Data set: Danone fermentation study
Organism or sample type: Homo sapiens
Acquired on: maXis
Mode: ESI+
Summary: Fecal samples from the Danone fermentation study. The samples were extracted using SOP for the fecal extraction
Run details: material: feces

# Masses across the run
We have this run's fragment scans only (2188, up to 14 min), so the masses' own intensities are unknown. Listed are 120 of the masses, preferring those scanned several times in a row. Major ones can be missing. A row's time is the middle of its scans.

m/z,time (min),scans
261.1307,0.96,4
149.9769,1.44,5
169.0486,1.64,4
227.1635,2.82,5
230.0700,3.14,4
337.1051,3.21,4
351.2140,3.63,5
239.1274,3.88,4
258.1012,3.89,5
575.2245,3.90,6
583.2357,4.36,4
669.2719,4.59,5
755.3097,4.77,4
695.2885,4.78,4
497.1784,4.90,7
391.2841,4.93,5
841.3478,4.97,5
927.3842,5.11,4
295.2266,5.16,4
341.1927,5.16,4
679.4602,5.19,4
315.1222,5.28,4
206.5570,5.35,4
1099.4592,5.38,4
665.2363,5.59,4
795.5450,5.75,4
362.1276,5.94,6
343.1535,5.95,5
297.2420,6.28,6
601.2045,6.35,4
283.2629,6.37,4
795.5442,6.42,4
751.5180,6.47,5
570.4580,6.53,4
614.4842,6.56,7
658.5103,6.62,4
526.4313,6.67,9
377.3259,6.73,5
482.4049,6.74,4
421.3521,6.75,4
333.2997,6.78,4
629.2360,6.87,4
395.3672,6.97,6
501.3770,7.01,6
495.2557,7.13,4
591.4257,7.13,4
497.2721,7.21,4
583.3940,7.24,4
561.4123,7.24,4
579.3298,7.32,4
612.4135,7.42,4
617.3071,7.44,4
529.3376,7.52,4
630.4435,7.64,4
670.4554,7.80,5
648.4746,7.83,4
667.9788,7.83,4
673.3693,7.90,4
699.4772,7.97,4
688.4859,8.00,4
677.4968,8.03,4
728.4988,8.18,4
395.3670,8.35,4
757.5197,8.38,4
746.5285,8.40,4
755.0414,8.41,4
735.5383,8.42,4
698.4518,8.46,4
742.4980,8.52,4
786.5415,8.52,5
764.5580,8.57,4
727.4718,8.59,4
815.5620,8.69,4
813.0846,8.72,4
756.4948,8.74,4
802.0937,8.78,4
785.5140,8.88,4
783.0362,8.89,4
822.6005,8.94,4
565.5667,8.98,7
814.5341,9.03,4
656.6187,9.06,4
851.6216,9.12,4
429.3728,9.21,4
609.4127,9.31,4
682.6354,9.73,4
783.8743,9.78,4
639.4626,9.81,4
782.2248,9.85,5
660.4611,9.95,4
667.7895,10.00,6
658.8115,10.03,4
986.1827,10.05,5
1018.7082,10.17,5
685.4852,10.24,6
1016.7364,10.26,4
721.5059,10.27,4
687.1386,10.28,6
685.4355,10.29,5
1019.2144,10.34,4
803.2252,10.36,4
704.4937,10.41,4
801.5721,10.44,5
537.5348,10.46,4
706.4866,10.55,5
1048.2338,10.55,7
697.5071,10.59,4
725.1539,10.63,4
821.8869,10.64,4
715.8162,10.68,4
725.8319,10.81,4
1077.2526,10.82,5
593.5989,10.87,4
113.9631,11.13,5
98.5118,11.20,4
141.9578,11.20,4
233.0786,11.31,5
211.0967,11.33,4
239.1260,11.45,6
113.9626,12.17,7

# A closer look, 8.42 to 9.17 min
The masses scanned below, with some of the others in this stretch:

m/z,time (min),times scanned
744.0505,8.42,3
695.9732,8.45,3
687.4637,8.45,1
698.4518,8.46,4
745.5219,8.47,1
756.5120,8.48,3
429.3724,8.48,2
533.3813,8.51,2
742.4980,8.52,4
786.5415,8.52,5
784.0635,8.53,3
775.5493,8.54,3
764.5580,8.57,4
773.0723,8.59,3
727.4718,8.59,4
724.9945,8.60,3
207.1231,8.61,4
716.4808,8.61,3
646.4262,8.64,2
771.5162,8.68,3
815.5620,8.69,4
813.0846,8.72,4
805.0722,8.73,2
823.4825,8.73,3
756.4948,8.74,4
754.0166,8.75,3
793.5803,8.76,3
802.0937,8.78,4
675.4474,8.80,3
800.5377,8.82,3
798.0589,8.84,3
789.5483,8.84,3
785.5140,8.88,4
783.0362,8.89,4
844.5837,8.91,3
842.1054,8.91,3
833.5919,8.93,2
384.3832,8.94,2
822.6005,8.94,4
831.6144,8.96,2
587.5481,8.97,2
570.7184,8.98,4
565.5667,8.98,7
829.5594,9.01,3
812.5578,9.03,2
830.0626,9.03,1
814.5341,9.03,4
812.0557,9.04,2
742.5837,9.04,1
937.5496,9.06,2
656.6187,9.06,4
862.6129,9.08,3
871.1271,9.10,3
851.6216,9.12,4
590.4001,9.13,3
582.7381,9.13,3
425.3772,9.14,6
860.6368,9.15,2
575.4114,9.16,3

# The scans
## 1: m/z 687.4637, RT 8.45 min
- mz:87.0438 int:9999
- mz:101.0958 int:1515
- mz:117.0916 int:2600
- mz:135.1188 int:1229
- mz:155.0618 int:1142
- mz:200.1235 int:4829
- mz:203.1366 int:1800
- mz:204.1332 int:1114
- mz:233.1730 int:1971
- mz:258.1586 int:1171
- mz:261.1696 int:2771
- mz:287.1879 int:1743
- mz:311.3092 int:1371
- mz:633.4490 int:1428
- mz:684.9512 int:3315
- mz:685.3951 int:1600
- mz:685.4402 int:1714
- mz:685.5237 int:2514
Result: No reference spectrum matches. Formula: undetermined. By mass alone: 117.0916 C6H13O2+, 87.0438 C4H7O2+.

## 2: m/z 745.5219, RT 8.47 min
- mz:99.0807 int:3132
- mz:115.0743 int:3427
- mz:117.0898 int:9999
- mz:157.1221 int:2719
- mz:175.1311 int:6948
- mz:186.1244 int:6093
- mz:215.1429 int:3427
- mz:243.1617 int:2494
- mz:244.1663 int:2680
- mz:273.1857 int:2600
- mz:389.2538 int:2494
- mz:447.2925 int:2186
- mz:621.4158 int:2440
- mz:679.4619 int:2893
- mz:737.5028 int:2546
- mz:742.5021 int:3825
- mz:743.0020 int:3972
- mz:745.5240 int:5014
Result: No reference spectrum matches. Formula: undetermined. By mass alone: 99.0807 C6H11O+.

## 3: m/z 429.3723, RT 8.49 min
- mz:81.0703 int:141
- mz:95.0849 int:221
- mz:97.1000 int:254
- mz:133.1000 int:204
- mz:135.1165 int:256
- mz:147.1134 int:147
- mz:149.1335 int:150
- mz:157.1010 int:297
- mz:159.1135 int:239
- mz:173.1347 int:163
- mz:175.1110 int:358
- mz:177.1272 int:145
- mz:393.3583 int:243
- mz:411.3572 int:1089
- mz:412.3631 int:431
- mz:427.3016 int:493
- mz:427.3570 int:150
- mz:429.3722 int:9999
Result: Composition C29H49O2+; not identified further.

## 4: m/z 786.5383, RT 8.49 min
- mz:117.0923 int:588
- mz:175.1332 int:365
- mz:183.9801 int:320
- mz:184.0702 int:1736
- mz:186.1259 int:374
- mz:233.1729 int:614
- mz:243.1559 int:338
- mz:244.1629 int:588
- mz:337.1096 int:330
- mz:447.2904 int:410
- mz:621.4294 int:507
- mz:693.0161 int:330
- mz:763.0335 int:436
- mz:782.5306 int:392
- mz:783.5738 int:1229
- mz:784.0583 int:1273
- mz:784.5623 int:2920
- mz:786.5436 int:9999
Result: Best ion formula, uncertain: C46H77NO7P+. This scan alone may not settle the call.

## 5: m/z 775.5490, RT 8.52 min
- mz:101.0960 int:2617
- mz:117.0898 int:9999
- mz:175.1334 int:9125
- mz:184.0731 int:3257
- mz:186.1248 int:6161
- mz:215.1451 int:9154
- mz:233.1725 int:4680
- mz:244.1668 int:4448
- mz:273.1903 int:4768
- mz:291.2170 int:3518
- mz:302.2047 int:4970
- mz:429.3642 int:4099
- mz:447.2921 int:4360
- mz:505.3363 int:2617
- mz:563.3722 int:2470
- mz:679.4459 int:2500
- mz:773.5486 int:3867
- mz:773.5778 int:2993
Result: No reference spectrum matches. Formula: undetermined. By mass alone: 101.0960 C6H13O+.

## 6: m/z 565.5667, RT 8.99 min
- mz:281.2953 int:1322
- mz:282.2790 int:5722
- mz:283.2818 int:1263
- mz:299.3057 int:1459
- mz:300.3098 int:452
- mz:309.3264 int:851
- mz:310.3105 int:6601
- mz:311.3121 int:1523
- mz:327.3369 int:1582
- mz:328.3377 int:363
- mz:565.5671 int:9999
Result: Likely N-[2-(hexadecanoylamino)ethyl]octadecanamide, CCCCCCCCCCCCCCCCCC(=O)NCCNC(=O)CCCCCCCCCCCCCCC or a close isomer (C36H72N2O2, [M+H]+). Confidence 0.72.
Annotated peaks: 281.2953 C18H37N2+; 282.2790 C18H36NO+; 299.3057 C18H39N2O+; 309.3264 C20H41N2+; 310.3105 C20H40NO+; 327.3369 C20H43N2O+; 565.5671 precursor

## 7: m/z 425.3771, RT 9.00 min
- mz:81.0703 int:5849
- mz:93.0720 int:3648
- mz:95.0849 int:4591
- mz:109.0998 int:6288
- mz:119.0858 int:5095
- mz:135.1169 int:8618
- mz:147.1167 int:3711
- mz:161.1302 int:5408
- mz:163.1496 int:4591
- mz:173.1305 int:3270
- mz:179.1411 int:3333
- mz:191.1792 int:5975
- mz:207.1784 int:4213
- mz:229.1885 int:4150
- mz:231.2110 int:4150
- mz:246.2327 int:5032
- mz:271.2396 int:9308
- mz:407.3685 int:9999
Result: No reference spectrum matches. Formula: undetermined. By mass alone: 147.1167 C11H15+, 135.1169 C10H15+, 119.0858 C9H11+, 95.0849 C7H11+, 81.0703 C6H9+.

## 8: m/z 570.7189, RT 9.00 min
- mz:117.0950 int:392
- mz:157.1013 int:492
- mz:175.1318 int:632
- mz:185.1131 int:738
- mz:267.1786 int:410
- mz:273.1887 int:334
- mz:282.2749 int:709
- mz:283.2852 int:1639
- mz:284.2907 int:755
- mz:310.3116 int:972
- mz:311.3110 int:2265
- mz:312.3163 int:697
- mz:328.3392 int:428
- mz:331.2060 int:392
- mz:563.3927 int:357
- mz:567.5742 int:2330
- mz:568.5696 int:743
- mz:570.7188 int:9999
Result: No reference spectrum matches. Formula: undetermined. By mass alone: 157.1013 C12H13+.

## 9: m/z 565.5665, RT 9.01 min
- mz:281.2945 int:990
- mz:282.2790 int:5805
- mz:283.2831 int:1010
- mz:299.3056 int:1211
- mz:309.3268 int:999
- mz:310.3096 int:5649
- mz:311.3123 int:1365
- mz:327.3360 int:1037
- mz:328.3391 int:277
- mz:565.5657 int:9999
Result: Likely N-[2-(hexadecanoylamino)ethyl]octadecanamide, CCCCCCCCCCCCCCCCCC(=O)NCCNC(=O)CCCCCCCCCCCCCCC or a close isomer (C36H72N2O2, [M+H]+). Confidence 0.73. Class: Fatty Acyls.
Annotated peaks: 281.2945 C18H37N2+; 282.2790 C18H36NO+; 299.3056 C18H39N2O+; 309.3268 C20H41N2+; 310.3096 C20H40NO+; 327.3360 C20H43N2O+; 565.5657 precursor

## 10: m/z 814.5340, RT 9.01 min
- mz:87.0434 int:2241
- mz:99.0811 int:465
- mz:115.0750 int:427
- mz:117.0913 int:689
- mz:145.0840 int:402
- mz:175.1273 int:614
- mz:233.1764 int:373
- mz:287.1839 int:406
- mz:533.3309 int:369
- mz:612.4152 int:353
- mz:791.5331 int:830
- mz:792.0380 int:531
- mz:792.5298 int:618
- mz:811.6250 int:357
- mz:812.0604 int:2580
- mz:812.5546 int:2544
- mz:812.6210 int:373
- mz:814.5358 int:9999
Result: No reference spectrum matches. Formula: undetermined. By mass alone: 117.0913 C6H13O2+, 99.0811 C6H11O+, 87.0434 C4H7O2+.

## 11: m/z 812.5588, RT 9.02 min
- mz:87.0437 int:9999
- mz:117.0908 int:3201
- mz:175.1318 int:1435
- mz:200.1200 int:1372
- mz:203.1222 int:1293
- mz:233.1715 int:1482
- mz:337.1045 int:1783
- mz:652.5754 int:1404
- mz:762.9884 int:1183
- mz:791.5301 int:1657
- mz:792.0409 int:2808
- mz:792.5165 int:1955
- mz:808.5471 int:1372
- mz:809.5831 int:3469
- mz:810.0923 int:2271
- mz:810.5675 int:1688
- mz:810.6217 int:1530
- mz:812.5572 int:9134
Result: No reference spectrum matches. Formula: undetermined. By mass alone: 87.0437 C4H7O2+.

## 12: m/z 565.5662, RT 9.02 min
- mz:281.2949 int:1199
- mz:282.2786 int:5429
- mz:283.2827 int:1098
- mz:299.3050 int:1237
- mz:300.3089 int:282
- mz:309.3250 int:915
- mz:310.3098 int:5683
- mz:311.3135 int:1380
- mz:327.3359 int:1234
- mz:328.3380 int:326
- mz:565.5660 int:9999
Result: Likely N-[2-(hexadecanoylamino)ethyl]octadecanamide, CCCCCCCCCCCCCCCCCC(=O)NCCNC(=O)CCCCCCCCCCCCCCC or a close isomer (C36H72N2O2, [M+H]+). Confidence 0.73.
Annotated peaks: 281.2949 C18H37N2+; 282.2786 C18H36NO+; 299.3050 C18H39N2O+; 309.3250 C20H41N2+; 310.3098 C20H40NO+; 327.3359 C20H43N2O+; 565.5660 precursor

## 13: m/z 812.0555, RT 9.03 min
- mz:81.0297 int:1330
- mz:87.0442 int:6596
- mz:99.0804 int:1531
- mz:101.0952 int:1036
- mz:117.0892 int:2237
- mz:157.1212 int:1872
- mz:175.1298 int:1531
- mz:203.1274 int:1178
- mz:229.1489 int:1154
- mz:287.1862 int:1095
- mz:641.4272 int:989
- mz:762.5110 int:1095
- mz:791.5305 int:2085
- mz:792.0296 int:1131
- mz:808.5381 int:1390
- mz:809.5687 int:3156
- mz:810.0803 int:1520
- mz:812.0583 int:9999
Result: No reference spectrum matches. Formula: undetermined. By mass alone: 99.0804 C6H11O+, 87.0442 C4H7O2+.

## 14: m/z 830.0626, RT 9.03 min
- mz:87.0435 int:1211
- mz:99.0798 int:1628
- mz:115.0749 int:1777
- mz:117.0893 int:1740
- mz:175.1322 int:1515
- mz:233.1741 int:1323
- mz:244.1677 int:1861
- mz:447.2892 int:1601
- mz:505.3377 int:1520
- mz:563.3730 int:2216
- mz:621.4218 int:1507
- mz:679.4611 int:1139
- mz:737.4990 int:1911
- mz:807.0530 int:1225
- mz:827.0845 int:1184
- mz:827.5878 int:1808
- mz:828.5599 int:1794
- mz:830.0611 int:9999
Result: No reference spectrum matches. Formula: undetermined. By mass alone: 87.0435 C4H7O2+.

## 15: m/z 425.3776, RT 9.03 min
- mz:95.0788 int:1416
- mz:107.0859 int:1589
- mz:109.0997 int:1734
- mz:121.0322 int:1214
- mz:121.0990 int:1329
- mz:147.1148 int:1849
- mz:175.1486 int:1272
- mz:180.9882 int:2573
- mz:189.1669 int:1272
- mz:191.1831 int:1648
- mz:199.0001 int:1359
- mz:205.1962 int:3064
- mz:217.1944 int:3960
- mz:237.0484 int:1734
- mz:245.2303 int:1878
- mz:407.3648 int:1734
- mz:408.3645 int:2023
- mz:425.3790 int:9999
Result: Composition C30H49O+; not identified further. Some main peaks are unassigned, so the spectrum may be mixed.

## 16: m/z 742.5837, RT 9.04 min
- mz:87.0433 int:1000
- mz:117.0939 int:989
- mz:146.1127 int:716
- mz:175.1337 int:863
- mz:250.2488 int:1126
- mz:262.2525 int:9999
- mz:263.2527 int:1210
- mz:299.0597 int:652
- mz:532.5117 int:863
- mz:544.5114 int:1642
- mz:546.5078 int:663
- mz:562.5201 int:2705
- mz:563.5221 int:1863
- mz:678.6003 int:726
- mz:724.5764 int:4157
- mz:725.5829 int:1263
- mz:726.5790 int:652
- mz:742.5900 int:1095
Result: Likely formula C42H79NO9 ([M+H]+, ion C42H80NO9+). This scan alone may not settle the call. Confidence 0.75.
Annotated peaks: 87.0433 C4H7O2+; 262.2525 C18H32N+; 546.5078 C32H68NO5+; 562.5201 C36H68NO3+; 725.5829 C42H79NO8+•; 742.5900 precursor

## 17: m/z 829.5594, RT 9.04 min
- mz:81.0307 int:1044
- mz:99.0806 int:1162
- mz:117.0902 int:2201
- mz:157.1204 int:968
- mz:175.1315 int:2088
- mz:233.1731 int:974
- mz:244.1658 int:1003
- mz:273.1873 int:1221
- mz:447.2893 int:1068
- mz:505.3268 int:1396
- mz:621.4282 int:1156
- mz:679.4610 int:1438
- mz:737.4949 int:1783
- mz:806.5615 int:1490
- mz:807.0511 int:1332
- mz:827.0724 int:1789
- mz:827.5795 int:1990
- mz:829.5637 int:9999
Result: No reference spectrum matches. Formula: undetermined. By mass alone: 99.0806 C6H11O+.

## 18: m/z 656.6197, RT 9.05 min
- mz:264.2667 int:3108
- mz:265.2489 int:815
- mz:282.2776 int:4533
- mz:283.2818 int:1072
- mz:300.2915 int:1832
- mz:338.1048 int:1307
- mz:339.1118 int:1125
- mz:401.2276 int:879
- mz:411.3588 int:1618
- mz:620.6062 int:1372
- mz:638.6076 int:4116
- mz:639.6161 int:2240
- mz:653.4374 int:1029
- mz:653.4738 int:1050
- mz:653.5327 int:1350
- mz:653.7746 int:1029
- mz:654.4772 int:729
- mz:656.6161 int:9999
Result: Composition C40H82NO5+; not identified further. This scan alone may not settle the call.

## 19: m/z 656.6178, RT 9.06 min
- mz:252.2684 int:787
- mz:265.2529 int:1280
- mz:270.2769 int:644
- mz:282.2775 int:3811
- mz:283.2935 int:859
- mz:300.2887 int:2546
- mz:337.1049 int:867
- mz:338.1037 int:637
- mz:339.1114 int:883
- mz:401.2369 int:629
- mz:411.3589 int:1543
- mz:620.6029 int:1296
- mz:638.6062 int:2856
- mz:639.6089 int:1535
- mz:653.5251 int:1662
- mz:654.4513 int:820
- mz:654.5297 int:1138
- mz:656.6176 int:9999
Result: Likely formula C40H81NO5 ([M+H]+, ion C40H82NO5+).

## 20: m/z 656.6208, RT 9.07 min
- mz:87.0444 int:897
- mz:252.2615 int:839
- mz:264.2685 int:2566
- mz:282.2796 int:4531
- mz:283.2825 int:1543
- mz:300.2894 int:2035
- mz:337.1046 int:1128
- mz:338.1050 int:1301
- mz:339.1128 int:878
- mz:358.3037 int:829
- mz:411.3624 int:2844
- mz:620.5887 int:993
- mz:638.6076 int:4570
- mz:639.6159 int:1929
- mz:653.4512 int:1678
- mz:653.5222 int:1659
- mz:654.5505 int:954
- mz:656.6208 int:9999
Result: Tentatively the lipid Cer 40:0;O4 (C40H81NO5, [M+H]+).

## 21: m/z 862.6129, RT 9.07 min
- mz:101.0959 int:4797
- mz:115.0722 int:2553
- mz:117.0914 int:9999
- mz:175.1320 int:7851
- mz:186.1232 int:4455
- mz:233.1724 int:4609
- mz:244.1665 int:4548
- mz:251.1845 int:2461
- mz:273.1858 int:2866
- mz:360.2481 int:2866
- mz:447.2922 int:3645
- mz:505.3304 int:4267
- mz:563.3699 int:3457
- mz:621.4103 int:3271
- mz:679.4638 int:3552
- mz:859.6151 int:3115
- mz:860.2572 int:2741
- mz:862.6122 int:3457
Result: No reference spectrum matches. Formula: undetermined. By mass alone: 117.0914 C6H13O2+.

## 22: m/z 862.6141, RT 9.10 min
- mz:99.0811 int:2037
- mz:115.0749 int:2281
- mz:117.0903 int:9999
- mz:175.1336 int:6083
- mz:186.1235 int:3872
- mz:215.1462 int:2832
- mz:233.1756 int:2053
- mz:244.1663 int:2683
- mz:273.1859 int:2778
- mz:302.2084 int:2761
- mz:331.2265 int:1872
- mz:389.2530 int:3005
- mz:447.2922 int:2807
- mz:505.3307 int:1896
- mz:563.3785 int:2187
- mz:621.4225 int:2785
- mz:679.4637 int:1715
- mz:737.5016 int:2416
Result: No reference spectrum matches. Formula: undetermined. By mass alone: 99.0811 C6H11O+.

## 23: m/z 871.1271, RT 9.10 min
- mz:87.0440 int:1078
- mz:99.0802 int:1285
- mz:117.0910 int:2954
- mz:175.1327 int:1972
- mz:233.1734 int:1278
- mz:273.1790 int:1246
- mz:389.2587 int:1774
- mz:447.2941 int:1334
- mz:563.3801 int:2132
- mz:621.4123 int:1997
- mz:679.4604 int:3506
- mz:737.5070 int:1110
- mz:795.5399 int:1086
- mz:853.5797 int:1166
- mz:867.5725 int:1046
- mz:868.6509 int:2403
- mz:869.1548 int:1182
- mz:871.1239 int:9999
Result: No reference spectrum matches. Formula: undetermined. By mass alone: 117.0910 C6H13O2+, 87.0440 C4H7O2+.

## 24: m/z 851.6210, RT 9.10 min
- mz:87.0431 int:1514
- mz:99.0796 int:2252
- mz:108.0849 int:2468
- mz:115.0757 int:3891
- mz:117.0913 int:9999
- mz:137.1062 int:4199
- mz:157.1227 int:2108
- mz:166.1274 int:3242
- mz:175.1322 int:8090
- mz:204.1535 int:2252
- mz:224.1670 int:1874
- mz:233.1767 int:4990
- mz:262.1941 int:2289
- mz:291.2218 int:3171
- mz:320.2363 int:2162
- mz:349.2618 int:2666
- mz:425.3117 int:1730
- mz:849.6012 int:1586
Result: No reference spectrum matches. Formula: undetermined. By mass alone: 157.1227 C9H17O2+, 137.1062 C8H13N2+, 117.0913 C6H13O2+, 115.0757 C6H11O2+, 87.0431 C4H7O2+.

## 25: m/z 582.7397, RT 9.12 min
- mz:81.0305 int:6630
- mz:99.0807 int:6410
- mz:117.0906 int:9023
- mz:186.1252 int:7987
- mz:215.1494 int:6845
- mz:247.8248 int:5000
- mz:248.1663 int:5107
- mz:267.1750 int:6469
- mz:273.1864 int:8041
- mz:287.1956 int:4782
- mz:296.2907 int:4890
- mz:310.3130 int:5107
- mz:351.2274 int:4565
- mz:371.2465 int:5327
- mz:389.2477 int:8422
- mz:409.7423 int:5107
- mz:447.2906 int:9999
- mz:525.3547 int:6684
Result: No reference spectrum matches. Formula: undetermined. By mass alone: 99.0807 C6H11O+.

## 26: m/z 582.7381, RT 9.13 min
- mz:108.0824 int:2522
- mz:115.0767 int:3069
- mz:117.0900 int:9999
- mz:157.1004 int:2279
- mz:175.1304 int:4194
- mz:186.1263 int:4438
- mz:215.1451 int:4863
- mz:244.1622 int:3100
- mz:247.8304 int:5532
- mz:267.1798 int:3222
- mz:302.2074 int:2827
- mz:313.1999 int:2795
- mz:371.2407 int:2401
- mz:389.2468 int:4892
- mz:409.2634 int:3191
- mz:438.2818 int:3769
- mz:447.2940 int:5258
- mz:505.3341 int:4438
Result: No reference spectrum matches. Formula: undetermined. By mass alone: 157.1004 C12H13+.

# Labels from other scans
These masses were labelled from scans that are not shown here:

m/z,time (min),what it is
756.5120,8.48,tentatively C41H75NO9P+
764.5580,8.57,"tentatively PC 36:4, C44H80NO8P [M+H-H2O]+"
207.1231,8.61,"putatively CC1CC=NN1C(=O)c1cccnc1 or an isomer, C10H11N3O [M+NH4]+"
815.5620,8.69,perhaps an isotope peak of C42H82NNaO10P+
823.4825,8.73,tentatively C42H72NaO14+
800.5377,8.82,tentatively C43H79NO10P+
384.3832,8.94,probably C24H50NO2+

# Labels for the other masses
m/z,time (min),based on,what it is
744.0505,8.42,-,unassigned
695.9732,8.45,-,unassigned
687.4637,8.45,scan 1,unassigned
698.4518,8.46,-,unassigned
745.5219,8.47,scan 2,unassigned
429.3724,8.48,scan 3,probably C29H49O2+
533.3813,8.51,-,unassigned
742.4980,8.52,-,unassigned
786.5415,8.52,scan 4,tentatively C46H77NO7P+
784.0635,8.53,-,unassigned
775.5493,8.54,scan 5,unassigned
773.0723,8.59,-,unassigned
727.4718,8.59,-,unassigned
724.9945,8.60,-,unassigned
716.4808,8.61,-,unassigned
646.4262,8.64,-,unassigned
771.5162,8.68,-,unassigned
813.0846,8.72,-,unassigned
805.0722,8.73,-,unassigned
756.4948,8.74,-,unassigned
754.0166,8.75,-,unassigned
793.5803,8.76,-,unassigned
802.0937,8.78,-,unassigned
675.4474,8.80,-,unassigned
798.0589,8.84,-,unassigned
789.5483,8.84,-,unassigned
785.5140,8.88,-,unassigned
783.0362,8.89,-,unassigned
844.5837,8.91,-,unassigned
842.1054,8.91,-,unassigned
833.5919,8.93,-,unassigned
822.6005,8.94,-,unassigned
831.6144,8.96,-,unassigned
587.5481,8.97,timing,"probably [M+Na]+ of the molecule that gives 565.5667 (likely N-[2-(hexadecanoylamino)ethyl]octadecanamide or an isomer), usually a lab contaminant"
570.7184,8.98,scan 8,unassigned
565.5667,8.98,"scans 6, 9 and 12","likely N-[2-(hexadecanoylamino)ethyl]octadecanamide or an isomer, C36H72N2O2 [M+H]+, usually a lab contaminant"
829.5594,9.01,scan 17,unassigned
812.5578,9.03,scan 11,unassigned
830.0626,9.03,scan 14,unassigned
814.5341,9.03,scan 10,unassigned
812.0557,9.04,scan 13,unassigned
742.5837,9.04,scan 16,probably C42H79NO9 [M+H]+
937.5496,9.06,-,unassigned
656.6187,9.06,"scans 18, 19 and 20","tentatively Cer 40:0;O4, C40H81NO5 [M+H]+"
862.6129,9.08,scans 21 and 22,unassigned
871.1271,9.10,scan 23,unassigned
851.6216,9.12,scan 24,unassigned
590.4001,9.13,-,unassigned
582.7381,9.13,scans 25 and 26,unassigned
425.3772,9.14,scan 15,probably C30H49O+ (the spectrum may be mixed)
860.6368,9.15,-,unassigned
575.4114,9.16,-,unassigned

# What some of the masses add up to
- At 8.98 min, 2 masses probably come from one molecule, likely N-[2-(hexadecanoylamino)ethyl]octadecanamide or an isomer (C36H72N2O2), usually a lab contaminant: 565.5667 [M+H]+ and 587.5481 [M+Na]+.